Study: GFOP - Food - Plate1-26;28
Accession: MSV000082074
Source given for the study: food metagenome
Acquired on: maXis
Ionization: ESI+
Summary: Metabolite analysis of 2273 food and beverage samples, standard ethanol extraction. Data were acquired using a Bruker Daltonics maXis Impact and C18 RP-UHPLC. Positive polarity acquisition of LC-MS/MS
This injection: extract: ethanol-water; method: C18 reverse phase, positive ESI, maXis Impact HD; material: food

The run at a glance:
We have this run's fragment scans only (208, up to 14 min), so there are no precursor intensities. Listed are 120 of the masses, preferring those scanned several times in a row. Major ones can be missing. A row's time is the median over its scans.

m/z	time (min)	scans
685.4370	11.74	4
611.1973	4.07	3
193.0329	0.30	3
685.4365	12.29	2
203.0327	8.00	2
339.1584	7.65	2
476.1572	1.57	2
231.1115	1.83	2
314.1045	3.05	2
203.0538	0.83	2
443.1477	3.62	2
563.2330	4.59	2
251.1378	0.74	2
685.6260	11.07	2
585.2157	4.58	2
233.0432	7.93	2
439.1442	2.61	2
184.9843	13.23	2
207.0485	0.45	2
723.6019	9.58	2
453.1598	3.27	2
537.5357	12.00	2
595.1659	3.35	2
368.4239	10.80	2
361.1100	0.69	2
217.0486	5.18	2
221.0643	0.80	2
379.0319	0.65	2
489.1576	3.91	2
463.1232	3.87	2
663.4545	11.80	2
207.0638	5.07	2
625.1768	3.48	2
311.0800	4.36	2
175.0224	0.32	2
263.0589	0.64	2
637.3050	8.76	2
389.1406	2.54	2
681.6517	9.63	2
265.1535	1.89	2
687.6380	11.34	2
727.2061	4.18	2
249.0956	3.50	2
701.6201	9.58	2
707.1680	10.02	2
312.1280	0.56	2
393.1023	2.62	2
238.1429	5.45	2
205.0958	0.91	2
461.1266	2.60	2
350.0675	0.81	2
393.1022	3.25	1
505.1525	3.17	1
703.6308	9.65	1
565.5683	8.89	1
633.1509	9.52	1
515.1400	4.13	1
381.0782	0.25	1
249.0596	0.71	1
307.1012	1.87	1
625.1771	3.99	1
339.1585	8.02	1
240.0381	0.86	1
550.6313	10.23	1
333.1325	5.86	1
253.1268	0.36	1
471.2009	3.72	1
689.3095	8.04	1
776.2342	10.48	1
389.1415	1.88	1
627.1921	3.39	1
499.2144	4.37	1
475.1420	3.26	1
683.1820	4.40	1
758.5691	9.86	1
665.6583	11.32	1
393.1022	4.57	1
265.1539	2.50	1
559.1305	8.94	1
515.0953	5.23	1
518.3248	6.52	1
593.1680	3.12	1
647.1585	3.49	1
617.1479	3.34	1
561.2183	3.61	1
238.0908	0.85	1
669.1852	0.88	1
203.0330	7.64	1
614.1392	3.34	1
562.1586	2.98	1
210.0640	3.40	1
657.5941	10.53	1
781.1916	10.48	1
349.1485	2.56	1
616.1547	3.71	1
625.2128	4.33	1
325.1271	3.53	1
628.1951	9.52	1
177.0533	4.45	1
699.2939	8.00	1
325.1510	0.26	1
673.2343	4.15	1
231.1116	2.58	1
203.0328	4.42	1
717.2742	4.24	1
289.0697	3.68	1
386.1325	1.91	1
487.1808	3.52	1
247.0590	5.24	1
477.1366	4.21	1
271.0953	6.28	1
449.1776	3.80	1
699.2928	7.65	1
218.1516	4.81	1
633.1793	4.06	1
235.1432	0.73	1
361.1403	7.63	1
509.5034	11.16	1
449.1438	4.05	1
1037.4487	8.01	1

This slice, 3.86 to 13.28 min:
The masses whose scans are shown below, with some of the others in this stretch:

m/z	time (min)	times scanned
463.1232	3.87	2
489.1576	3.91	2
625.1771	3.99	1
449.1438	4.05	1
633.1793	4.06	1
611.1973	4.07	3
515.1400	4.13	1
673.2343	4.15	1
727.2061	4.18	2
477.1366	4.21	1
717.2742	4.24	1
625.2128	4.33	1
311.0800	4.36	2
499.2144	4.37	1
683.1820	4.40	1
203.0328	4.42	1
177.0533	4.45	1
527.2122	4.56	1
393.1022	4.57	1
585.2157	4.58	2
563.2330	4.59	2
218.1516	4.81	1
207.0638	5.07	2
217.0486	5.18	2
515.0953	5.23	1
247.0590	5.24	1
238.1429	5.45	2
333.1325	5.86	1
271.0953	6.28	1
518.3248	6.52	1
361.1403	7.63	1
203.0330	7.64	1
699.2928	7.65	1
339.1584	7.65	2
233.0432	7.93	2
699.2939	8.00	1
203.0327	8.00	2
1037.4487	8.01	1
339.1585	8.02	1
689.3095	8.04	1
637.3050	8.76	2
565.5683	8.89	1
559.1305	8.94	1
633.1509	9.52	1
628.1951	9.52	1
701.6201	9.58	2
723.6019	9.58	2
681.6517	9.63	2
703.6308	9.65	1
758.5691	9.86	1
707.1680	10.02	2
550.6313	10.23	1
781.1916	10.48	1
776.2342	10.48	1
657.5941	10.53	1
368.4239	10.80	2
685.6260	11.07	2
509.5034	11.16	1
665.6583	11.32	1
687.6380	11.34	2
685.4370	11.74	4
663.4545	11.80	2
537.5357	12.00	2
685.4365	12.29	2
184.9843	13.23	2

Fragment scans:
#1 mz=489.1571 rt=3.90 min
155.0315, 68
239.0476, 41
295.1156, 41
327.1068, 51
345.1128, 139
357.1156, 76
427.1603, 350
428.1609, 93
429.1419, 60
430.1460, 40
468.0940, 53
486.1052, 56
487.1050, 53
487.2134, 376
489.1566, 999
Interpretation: Ion formula probably C19H30NaO13+. Another ion of the same compound would help confirm this.

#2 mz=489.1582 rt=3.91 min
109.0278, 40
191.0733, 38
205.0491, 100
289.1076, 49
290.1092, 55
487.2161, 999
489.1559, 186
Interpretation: Ion formula probably C19H30NaO13+. Another ion of the same compound would help confirm this. Much of the strong signal is not assigned to this ion.

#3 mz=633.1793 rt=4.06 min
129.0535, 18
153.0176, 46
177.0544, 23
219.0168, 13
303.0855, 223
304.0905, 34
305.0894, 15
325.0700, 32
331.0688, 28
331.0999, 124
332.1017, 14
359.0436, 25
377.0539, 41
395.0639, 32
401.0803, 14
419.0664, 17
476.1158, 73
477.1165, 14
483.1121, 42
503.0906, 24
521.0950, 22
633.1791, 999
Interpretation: Likely Neohesperidin, COc1ccc(C2CC(=O)c3c(O)cc(OC4OC(CO)C(O)C(O)C4OC4OC(C)C(O)C(O)C4O)cc3O2)cc1O or a close isomer (C28H34O15, [M+Na]+).
Peak formulas, by exact mass:
129.0535 C6H9O3+
153.0176 C7H5O4+
177.0544 C10H9O3+
303.0855 C16H15O6+
401.0803 C18H18NaO9+
476.1158 C19H24O14+•
483.1121 C21H23O13+
633.1791 C28H34NaO15+ (precursor)
Chance of each structure for C28H34O15 [M+Na]+:
Neohesperidin, COc1ccc(C2CC(=O)c3c(O)cc(OC4OC(CO)C(O)C(O)C4OC4OC(C)C(O)C(O)C4O)cc3O2)cc1O (0.10)
Hesperidin, COc1ccc(C2CC(=O)c3c(O)cc(OC4OC(COC5OC(C)C(O)C(O)C5O)C(O)C(O)C4O)cc3O2)cc1O (0.06)
COc1cc(C2CC(=O)c3c(O)cc(OC4OC(CO)C(O)C(O)C4OC4OC(C)C(O)C(O)C4O)cc3O2)ccc1O (0.06)
COc1ccc(C=CC(=O)c2c(O)cc(OC3OC(CO)C(O)C(O)C3OC3OC(C)C(O)C(O)C3O)cc2O)cc1O (0.06)
Clematin, COc1cc(C2CC(=O)c3c(O)cc(OC4OC(COC5OC(C)C(O)C(O)C5O)C(O)C(O)C4O)cc3O2)ccc1O (0.04)
not listed (0.68)

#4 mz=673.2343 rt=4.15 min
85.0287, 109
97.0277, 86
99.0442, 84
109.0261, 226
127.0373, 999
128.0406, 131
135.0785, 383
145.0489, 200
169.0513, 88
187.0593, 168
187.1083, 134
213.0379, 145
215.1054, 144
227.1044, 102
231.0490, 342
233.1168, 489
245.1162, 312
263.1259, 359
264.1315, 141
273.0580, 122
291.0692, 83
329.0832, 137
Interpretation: C30H41O17+; most likely C30H40O17 as [M+H]+. No structure assigned.
Peak formulas, by exact mass:
85.0287 C4H5O2+
97.0277 C5H5O2+
99.0442 C5H7O2+
127.0373 C6H7O3+
135.0785 C9H11O+
145.0489 C6H9O4+
187.0593 C8H11O5+
213.0379 C9H9O6+
215.1054 C14H15O2+
227.1044 C15H15O2+
231.0490 C9H11O7+
233.1168 C14H17O3+
245.1162 C15H17O3+
263.1259 C15H19O4+
273.0580 C11H13O8+
291.0692 C11H15O9+
329.0832 C14H17O9+

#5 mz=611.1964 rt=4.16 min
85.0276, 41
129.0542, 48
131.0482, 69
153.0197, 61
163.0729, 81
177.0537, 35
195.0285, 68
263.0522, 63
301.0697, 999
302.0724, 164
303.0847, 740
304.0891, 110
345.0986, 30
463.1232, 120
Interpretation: Appears at about the same time as scan 3, and the two masses fit one molecule, C28H34O15, as [M+Na]+ there and [M+H]+ here. From this scan alone: Likely Hesperidin, COc1ccc(C2CC(=O)c3c(O)cc(OC4OC(COC5OC(C)C(O)C(O)C5O)C(O)C(O)C4O)cc3O2)cc1O or a close isomer (C28H34O15, [M+H]+).
Peak formulas, by exact mass:
85.0276 C4H5O2+
129.0542 C6H9O3+
131.0482 C9H7O+
195.0285 C9H7O5+
263.0522 C13H11O6+
301.0697 C16H13O6+
303.0847 C16H15O6+
463.1232 C22H23O11+
Chance of each structure for C28H34O15 [M+H]+:
Hesperidin, COc1ccc(C2CC(=O)c3c(O)cc(OC4OC(COC5OC(C)C(O)C(O)C5O)C(O)C(O)C4O)cc3O2)cc1O (0.43)
Neohesperidin, COc1ccc(C2CC(=O)c3c(O)cc(OC4OC(CO)C(O)C(O)C4OC4OC(C)C(O)C(O)C4O)cc3O2)cc1O (0.11)
not listed (0.46)

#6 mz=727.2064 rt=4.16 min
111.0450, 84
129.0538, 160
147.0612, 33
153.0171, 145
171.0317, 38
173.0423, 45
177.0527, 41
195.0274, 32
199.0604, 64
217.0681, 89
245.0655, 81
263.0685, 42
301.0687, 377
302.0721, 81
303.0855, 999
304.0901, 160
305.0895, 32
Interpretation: Ion formula probably C32H39O19+.
Peak formulas, by exact mass:
129.0538 C6H9O3+
153.0171 C7H5O4+
173.0423 C7H9O5+
177.0527 C10H9O3+
217.0681 C9H13O6+
245.0655 C10H13O7+
263.0685 C17H11O3+
301.0687 C16H13O6+
303.0855 C16H15O6+

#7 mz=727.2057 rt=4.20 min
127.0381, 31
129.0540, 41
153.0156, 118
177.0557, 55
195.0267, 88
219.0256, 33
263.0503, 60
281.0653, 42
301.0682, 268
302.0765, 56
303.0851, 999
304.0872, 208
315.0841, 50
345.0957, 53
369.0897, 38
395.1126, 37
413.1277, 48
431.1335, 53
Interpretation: Ion formula probably C32H39O19+.
Peak formulas, by exact mass:
129.0540 C6H9O3+
195.0267 C9H7O5+
281.0653 C13H13O7+
301.0682 C16H13O6+
303.0851 C16H15O6+
315.0841 C17H15O6+
345.0957 C18H17O7+
413.1277 C15H25O13+

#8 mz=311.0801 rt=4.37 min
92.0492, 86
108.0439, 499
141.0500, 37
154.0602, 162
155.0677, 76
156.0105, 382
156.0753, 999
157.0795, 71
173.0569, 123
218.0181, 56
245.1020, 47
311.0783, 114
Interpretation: [M+H]+ of C12H14N4O4S, probably Sulfadimethoxine, COc1cc(NS(=O)(=O)c2ccc(N)cc2)nc(OC)n1.
Peak formulas, by exact mass:
92.0492 C6H6N+
108.0439 C6H6NO+
154.0602 C6H8N3O2+
156.0105 C6H6NO2S+
156.0753 C6H10N3O2+
173.0569 C9H7N3O+•
245.1020 C12H13N4O2+
311.0783 C12H15N4O4S+ (precursor)
Chance of each structure for C12H14N4O4S [M+H]+:
Sulfadimethoxine, COc1cc(NS(=O)(=O)c2ccc(N)cc2)nc(OC)n1 (0.78)
sulphamoprine, COc1cc(OC)nc(NS(=O)(=O)c2ccc(N)cc2)n1 (0.09)
Sulfadoxine, COc1ncnc(NS(=O)(=O)c2ccc(N)cc2)c1OC (0.05)
not listed (0.08)

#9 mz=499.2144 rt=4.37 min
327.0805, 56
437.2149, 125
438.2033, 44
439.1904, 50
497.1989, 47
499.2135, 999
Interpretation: C22H36NaO11+; most likely C22H36O11 as [M+Na]+. No structure assigned. This scan alone may not settle the call.
Peak formulas, by exact mass:
437.2149 C21H34NaO8+
439.1904 C20H32NaO9+
499.2135 C22H36NaO11+ (precursor)
Chance of each structure for C22H36O11 [M+Na]+:
CC(O)(CC(=O)O)CC(=O)OCC1OC(OC2CC3C(O)CC2(C)C3(C)C)C(O)C(O)C1O (0.17)
not listed (0.83)

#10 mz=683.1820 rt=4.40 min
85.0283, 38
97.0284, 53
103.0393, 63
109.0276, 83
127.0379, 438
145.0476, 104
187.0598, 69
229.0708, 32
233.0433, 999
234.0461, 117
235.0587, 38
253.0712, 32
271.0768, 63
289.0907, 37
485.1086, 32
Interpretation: C30H35O18+; most likely C30H34O18 as [M+H]+. No structure assigned.
Peak formulas, by exact mass:
97.0284 C5H5O2+
103.0393 C4H7O3+
109.0276 C6H5O2+
127.0379 C6H7O3+
145.0476 C6H9O4+
187.0598 C8H11O5+
233.0433 C12H9O5+

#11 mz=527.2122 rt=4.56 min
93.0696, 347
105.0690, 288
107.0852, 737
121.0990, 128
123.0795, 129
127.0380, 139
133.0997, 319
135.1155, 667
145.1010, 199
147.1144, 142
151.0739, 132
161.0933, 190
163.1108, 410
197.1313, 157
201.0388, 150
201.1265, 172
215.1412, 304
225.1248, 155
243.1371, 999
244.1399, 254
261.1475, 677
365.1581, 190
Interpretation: Ion formula probably C25H35O12+.
Peak formulas, by exact mass:
93.0696 C7H9+
105.0690 C8H9+
107.0852 C8H11+
123.0795 C8H11O+
127.0380 C6H7O3+
133.0997 C10H13+
135.1155 C10H15+
145.1010 C11H13+
151.0739 C9H11O2+
163.1108 C11H15O+
197.1313 C15H17+
201.0388 C8H9O6+
201.1265 C14H17O+
215.1412 C15H19O+
225.1248 C16H17O+
243.1371 C16H19O2+
261.1475 C16H21O3+
365.1581 C19H25O7+

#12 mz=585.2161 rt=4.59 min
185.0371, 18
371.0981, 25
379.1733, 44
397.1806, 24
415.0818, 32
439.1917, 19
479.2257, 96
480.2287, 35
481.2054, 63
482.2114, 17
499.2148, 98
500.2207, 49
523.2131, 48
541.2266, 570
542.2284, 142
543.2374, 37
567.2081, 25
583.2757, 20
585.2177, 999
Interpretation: Mass differences fit CO2 to 541.2266, C3H2O3 to 499.2148.

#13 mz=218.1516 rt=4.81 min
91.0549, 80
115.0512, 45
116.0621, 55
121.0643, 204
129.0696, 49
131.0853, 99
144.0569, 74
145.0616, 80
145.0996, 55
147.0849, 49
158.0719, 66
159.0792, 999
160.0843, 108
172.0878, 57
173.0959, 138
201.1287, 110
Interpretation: Ion formula probably C14H20NO+.
Peak formulas, by exact mass:
121.0643 C8H9O+
129.0696 C10H9+
131.0853 C10H11+
145.0996 C11H13+
159.0792 C11H11O+
173.0959 C12H13O+

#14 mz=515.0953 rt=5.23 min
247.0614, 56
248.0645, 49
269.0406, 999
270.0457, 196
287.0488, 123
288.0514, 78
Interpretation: Tentatively Isopimpinellin, COc1c2ccoc2c(OC)c2oc(=O)ccc12 (C13H10O5, [2M+Na]+). Another ion of the same compound would help confirm this.
Peak formulas, by exact mass:
287.0488 C13H12NaO6+

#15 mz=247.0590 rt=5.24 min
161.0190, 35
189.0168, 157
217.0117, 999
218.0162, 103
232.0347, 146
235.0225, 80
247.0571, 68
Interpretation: Appears at about the same time as scan 14, and together they fit one molecule, C13H10O5, as [2M+Na]+ there and [M+H]+ here. C13H10O5, seen as [M+H]+. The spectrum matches Isopimpinellin, COc1c2ccoc2c(OC)c2oc(=O)ccc12 (MSI level 2).
Peak formulas, by exact mass:
232.0347 C12H8O5+•
247.0571 C13H11O5+ (precursor)

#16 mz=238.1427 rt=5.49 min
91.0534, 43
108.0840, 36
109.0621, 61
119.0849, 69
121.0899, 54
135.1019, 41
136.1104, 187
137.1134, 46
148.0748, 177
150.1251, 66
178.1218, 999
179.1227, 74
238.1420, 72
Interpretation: C13H20NO3+; most likely C13H19NO3 as [M+H]+. No structure assigned.
Peak formulas, by exact mass:
91.0534 C7H7+
119.0849 C9H11+
135.1019 C6H15O3+
136.1104 C9H14N+
148.0748 C9H10NO+
178.1218 C11H16NO+
238.1420 C13H20NO3+ (precursor)

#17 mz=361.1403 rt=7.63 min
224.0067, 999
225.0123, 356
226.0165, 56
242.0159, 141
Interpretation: [M+Na]+ of C21H22O4; a weak lead is 8-geranyloxypsoralen, CC(C)=CCCC(C)=CCOc1c2occc2cc2ccc(=O)oc12 or something close to it.
Chance of each structure for C21H22O4 [M+Na]+:
8-geranyloxypsoralen, CC(C)=CCCC(C)=CCOc1c2occc2cc2ccc(=O)oc12 (0.23)
Archangelin, CC1=C(COc2c3ccoc3cc3oc(=O)ccc23)CCC(C)(C)C1 (0.06)
Bergamottin, CC(C)=CCCC(C)=CCOc1c2ccoc2cc2oc(=O)ccc12 (0.06)
CC1=C(COc2c3occc3cc3ccc(=O)oc23)CC(C)(C)CC1 (0.03)
not listed (0.62)

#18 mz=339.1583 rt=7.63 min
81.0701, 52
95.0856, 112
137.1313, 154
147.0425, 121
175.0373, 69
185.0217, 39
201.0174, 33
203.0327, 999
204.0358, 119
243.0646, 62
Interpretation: Elutes with scan 17, and together they fit one molecule, C21H22O4, as [M+Na]+ there and [M+H]+ here. Likely 8-geranyloxypsoralen, CC(C)=CCCC(C)=CCOc1c2occc2cc2ccc(=O)oc12 or a close isomer (C21H22O4, [M+H]+).
Peak formulas, by exact mass:
81.0701 C6H9+
95.0856 C7H11+
137.1313 C10H17+
147.0425 C9H7O2+
175.0373 C10H7O3+
203.0327 C11H7O4+
243.0646 C14H11O4+
Chance of each structure for C21H22O4 [M+H]+:
8-geranyloxypsoralen, CC(C)=CCCC(C)=CCOc1c2occc2cc2ccc(=O)oc12 (0.26)
CC1=C(COc2c3occc3cc3ccc(=O)oc23)CC(C)(C)CC1 (0.08)
not listed (0.66)

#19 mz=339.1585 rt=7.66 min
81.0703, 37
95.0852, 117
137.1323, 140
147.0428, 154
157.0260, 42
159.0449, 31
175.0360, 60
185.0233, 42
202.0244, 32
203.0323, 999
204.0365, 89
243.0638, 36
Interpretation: Elutes with scan 17, and together they fit one molecule, C21H22O4, as [M+Na]+ there and [M+H]+ here. Likely 8-geranyloxypsoralen, CC(C)=CCCC(C)=CCOc1c2occc2cc2ccc(=O)oc12 or a close isomer (C21H22O4, [M+H]+).
Peak formulas, by exact mass:
95.0852 C7H11+
137.1323 C10H17+
147.0428 C9H7O2+
203.0323 C11H7O4+
Chance of each structure for C21H22O4 [M+H]+:
8-geranyloxypsoralen, CC(C)=CCCC(C)=CCOc1c2occc2cc2ccc(=O)oc12 (0.26)
CC1=C(COc2c3occc3cc3ccc(=O)oc23)CC(C)(C)CC1 (0.08)
not listed (0.66)

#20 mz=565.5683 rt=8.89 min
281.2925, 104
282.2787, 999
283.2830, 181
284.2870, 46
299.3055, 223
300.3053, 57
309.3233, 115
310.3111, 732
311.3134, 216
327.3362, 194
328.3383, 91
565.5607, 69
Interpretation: [M+H]+ of C36H72N2O2; a weak lead is N-[2-(hexadecanoylamino)ethyl]octadecanamide, CCCCCCCCCCCCCCCCCC(=O)NCCNC(=O)CCCCCCCCCCCCCCC or something close to it.
Peak formulas, by exact mass:
281.2925 C18H37N2+
282.2787 C18H36NO+
299.3055 C18H39N2O+
309.3233 C20H41N2+
327.3362 C20H43N2O+
565.5607 C36H73N2O2+ (precursor)
Chance of each structure for C36H72N2O2 [M+H]+:
N-[2-(hexadecanoylamino)ethyl]octadecanamide, CCCCCCCCCCCCCCCCCC(=O)NCCNC(=O)CCCCCCCCCCCCCCC (0.43)
not listed (0.57)

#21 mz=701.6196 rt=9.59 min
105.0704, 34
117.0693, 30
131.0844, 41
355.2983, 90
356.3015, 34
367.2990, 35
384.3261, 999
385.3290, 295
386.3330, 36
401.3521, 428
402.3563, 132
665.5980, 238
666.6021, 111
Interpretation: Ion formula probably C44H81N2O4+.
Peak formulas, by exact mass:
131.0844 C10H11+
355.2983 C25H39O+
384.3261 C26H42NO+
401.3521 C26H45N2O+
665.5980 C44H77N2O2+
Chance of each structure for C44H80N2O4 [M+H]+:
CCCCCCC(O)CCCCCCCCCCC(=O)NCc1cccc(CNC(=O)CCCCCCCCCCC(O)CCCCCC)c1 (0.28)
CCCCCCC(O)CCCCCCCCCCC(=O)NCc1ccc(CNC(=O)CCCCCCCCCCC(O)CCCCCC)cc1 (0.17)
CCCCCCCC(O)CCCCCCCCCC(=O)NCc1cccc(CNC(=O)CCCCCCCCCC(O)CCCCCCC)c1 (0.03)
not listed (0.52)

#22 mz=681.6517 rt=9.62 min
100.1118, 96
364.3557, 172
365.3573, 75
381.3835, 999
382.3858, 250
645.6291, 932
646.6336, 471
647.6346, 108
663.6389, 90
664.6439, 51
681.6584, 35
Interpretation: [M+H]+ of C42H84N2O4; a weak lead is CCCCCCC(O)CCCCCCCCCCC(=O)NCCCCCCNC(=O)CCCCCCCCCCC(O)CCCCCC or something close to it.
Peak formulas, by exact mass:
100.1118 C6H14N+
364.3557 C24H46NO+
381.3835 C24H49N2O+
645.6291 C42H81N2O2+
663.6389 C42H83N2O3+

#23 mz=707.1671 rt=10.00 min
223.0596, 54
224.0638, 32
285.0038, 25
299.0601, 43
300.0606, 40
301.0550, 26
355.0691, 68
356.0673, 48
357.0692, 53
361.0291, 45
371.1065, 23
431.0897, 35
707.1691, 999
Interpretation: Likely siloxane background ion. This scan alone may not settle the call.

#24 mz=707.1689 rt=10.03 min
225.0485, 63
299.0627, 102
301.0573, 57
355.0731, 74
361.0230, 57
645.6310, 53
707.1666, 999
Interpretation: Likely siloxane background ion. This scan alone may not settle the call.

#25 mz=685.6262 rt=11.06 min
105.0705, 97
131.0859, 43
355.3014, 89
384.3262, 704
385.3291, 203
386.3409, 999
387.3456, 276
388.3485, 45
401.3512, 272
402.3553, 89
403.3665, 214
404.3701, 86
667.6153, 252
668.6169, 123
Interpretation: Ion formula probably C44H81N2O3+.
Peak formulas, by exact mass:
131.0859 C10H11+
384.3262 C26H42NO+
386.3409 C26H44NO+
401.3512 C26H45N2O+
403.3665 C26H47N2O+
Chance of each structure for C44H80N2O3 [M+H]+:
CCCCCCCCCCCCCCCCCC(=O)NCc1cccc(CNC(=O)CCCCCCCCCCC(O)CCCCCC)c1 (0.26)
not listed (0.74)

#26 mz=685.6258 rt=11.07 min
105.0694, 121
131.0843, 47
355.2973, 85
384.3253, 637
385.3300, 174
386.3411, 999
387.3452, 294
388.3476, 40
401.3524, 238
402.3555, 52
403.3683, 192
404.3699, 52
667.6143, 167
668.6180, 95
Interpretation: Ion formula probably C44H81N2O3+.
Peak formulas, by exact mass:
105.0694 C8H9+
131.0843 C10H11+
355.2973 C25H39O+
384.3253 C26H42NO+
386.3411 C26H44NO+
401.3524 C26H45N2O+
403.3683 C26H47N2O+
667.6143 C44H79N2O2+
Chance of each structure for C44H80N2O3 [M+H]+:
CCCCCCCCCCCCCCCCCC(=O)NCc1cccc(CNC(=O)CCCCCCCCCCC(O)CCCCCC)c1 (0.26)
not listed (0.74)

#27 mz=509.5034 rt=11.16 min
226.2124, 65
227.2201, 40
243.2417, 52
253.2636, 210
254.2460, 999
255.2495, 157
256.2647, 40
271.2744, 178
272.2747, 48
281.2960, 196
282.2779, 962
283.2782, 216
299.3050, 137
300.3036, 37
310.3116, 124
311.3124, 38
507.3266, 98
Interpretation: [M+H]+ of C32H64N2O2; a weak lead is N-[2-(tetradecanoylamino)ethyl]hexadecanamide, CCCCCCCCCCCCCCCC(=O)NCCNC(=O)CCCCCCCCCCCCC or something close to it.
Peak formulas, by exact mass:
243.2417 C14H31N2O+
253.2636 C16H33N2+
254.2460 C16H32NO+
271.2744 C16H35N2O+
282.2779 C18H36NO+
299.3050 C18H39N2O+

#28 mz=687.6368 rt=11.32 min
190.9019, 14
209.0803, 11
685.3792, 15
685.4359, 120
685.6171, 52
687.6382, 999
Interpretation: The ion is C42H84N2NaO3+. Another ion of the same compound would help confirm this.

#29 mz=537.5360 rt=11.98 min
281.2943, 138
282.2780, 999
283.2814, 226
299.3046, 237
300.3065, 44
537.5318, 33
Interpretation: [M+H]+ of C34H68N2O2; a weak lead is N-[2-(hexadecanoylamino)ethyl]hexadecanamide, CCCCCCCCCCCCCCCC(=O)NCCNC(=O)CCCCCCCCCCCCCCC or something close to it.
Peak formulas, by exact mass:
281.2943 C18H37N2+
282.2780 C18H36NO+
299.3046 C18H39N2O+
537.5318 C34H69N2O2+ (precursor)

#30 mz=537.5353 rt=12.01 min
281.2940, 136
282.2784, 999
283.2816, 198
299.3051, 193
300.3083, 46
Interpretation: [M+H]+ of C34H68N2O2; a weak lead is N-[2-(hexadecanoylamino)ethyl]hexadecanamide, CCCCCCCCCCCCCCCC(=O)NCCNC(=O)CCCCCCCCCCCCCCC or something close to it.
Peak formulas, by exact mass:
281.2940 C18H37N2+
282.2784 C18H36NO+
299.3051 C18H39N2O+

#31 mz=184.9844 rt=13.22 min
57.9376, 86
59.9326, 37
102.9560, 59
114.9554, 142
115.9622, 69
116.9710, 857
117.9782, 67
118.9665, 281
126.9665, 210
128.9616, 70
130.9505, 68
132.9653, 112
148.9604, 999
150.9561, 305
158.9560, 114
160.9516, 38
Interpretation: Likely inorganic or metal-containing ion.

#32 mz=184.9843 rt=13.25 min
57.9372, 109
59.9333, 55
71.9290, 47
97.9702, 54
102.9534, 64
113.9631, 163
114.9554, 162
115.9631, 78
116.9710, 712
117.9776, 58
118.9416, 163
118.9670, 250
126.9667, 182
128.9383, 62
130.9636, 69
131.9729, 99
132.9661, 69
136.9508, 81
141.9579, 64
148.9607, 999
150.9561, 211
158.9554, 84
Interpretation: Likely inorganic or metal-containing ion.

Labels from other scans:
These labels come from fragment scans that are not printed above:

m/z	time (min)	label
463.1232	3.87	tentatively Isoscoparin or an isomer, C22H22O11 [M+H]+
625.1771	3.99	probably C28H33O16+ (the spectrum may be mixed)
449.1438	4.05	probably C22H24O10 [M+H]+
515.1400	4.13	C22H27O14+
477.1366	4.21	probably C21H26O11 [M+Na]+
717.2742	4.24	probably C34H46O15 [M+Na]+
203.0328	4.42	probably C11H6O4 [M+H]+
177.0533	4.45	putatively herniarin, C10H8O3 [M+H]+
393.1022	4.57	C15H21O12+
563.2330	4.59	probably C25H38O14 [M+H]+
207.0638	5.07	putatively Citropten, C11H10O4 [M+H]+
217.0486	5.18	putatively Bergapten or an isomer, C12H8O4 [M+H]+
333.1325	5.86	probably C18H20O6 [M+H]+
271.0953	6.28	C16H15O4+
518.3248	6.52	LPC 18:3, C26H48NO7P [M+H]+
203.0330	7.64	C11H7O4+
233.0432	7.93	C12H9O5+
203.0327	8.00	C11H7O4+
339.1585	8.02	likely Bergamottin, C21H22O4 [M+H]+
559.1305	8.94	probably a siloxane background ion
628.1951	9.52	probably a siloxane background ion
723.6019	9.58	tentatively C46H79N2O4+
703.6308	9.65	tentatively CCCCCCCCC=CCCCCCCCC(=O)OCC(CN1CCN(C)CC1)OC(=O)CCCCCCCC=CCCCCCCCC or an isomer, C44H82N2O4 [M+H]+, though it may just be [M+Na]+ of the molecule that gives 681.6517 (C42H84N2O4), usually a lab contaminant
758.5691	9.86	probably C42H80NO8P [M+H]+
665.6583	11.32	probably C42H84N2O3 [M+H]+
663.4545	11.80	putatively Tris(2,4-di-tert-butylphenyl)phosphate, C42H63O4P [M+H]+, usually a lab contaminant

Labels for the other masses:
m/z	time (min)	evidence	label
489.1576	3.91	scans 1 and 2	tentatively C19H30NaO13+
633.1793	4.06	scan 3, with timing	likely Neohesperidin or an isomer, C28H34O15 [M+Na]+, though it may just be [M+Na]+ of the molecule that gives 611.1973 (likely Hesperidin or an isomer)
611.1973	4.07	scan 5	likely Hesperidin or an isomer, C28H34O15 [M+H]+
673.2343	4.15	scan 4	probably C30H40O17 [M+H]+
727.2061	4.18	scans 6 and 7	tentatively C32H39O19+
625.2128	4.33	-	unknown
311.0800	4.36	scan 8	likely Sulfadimethoxine, C12H14N4O4S [M+H]+, often an added standard
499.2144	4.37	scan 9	probably C22H36O11 [M+Na]+
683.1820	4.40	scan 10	probably C30H34O18 [M+H]+
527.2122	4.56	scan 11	tentatively C25H35O12+
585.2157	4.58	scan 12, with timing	probably [M+Na]+ of the molecule that gives 563.2330 (C25H38O14)
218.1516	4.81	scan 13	tentatively C14H20NO+
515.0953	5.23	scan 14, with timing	probably [2M+Na]+ of the molecule that gives 247.0590 (putatively Isopimpinellin)
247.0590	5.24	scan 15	putatively Isopimpinellin, C13H10O5 [M+H]+
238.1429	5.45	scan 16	probably C13H19NO3 [M+H]+
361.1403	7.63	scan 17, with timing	probably [M+Na]+ of the molecule that gives 339.1584 (likely 8-geranyloxypsoralen or an isomer)
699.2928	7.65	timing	probably [2M+Na]+ of the molecule that gives 339.1584 (likely 8-geranyloxypsoralen or an isomer)
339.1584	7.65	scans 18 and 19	likely 8-geranyloxypsoralen or an isomer, C21H22O4 [M+H]+
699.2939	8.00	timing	probably [2M+Na]+ of the molecule that gives 339.1585 (likely Bergamottin)
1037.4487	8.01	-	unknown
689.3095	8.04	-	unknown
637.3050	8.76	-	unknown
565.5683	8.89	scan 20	tentatively N-[2-(hexadecanoylamino)ethyl]octadecanamide or an isomer, C36H72N2O2 [M+H]+, usually a lab contaminant
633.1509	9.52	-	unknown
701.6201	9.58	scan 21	tentatively C44H81N2O4+
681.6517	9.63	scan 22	tentatively CCCCCCC(O)CCCCCCCCCCC(=O)NCCCCCCNC(=O)CCCCCCCCCCC(O)CCCCCC or an isomer, C42H84N2O4 [M+H]+, usually a lab contaminant
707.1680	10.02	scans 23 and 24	probably a siloxane background ion
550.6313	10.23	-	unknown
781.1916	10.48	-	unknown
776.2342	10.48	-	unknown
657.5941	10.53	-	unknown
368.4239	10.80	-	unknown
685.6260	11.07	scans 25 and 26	tentatively C44H81N2O3+
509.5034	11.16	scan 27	tentatively N-[2-(tetradecanoylamino)ethyl]hexadecanamide or an isomer, C32H64N2O2 [M+H]+, usually a lab contaminant
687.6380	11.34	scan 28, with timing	probably [M+Na]+ of the molecule that gives 665.6583 (C42H84N2O3)
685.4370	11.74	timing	probably [M+Na]+ of the molecule that gives 663.4545 (putatively Tris(2,4-di-tert-butylphenyl)phosphate), usually a lab contaminant
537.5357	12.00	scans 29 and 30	tentatively N-[2-(hexadecanoylamino)ethyl]hexadecanamide or an isomer, C34H68N2O2 [M+H]+, usually a lab contaminant
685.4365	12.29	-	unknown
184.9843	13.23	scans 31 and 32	probably an inorganic or metal-containing ion

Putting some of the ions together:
- At 4.59 min, 2 masses probably come from one molecule, C25H38O14: 563.2330 [M+H]+ and 585.2157 [M+Na]+.
- At 5.24 min, 2 masses probably come from one molecule, putatively Isopimpinellin (C13H10O5): 247.0590 [M+H]+ and 515.0953 [2M+Na]+.
- At 7.65 min, 3 masses probably come from one molecule, likely 8-geranyloxypsoralen or an isomer (C21H22O4): 339.1584 [M+H]+, 361.1403 [M+Na]+ and 699.2928 [2M+Na]+.
- At 8.02 min, 2 masses probably come from one molecule, likely Bergamottin (C21H22O4): 339.1585 [M+H]+ and 699.2939 [2M+Na]+.
- At 11.32 min, 2 masses probably come from one molecule, C42H84N2O3: 665.6583 [M+H]+ and 687.6380 [M+Na]+.
- At 11.80 min, 2 masses probably come from one molecule, putatively Tris(2,4-di-tert-butylphenyl)phosphate (C42H63O4P), usually a lab contaminant: 663.4545 [M+H]+ and 685.4370 [M+Na]+.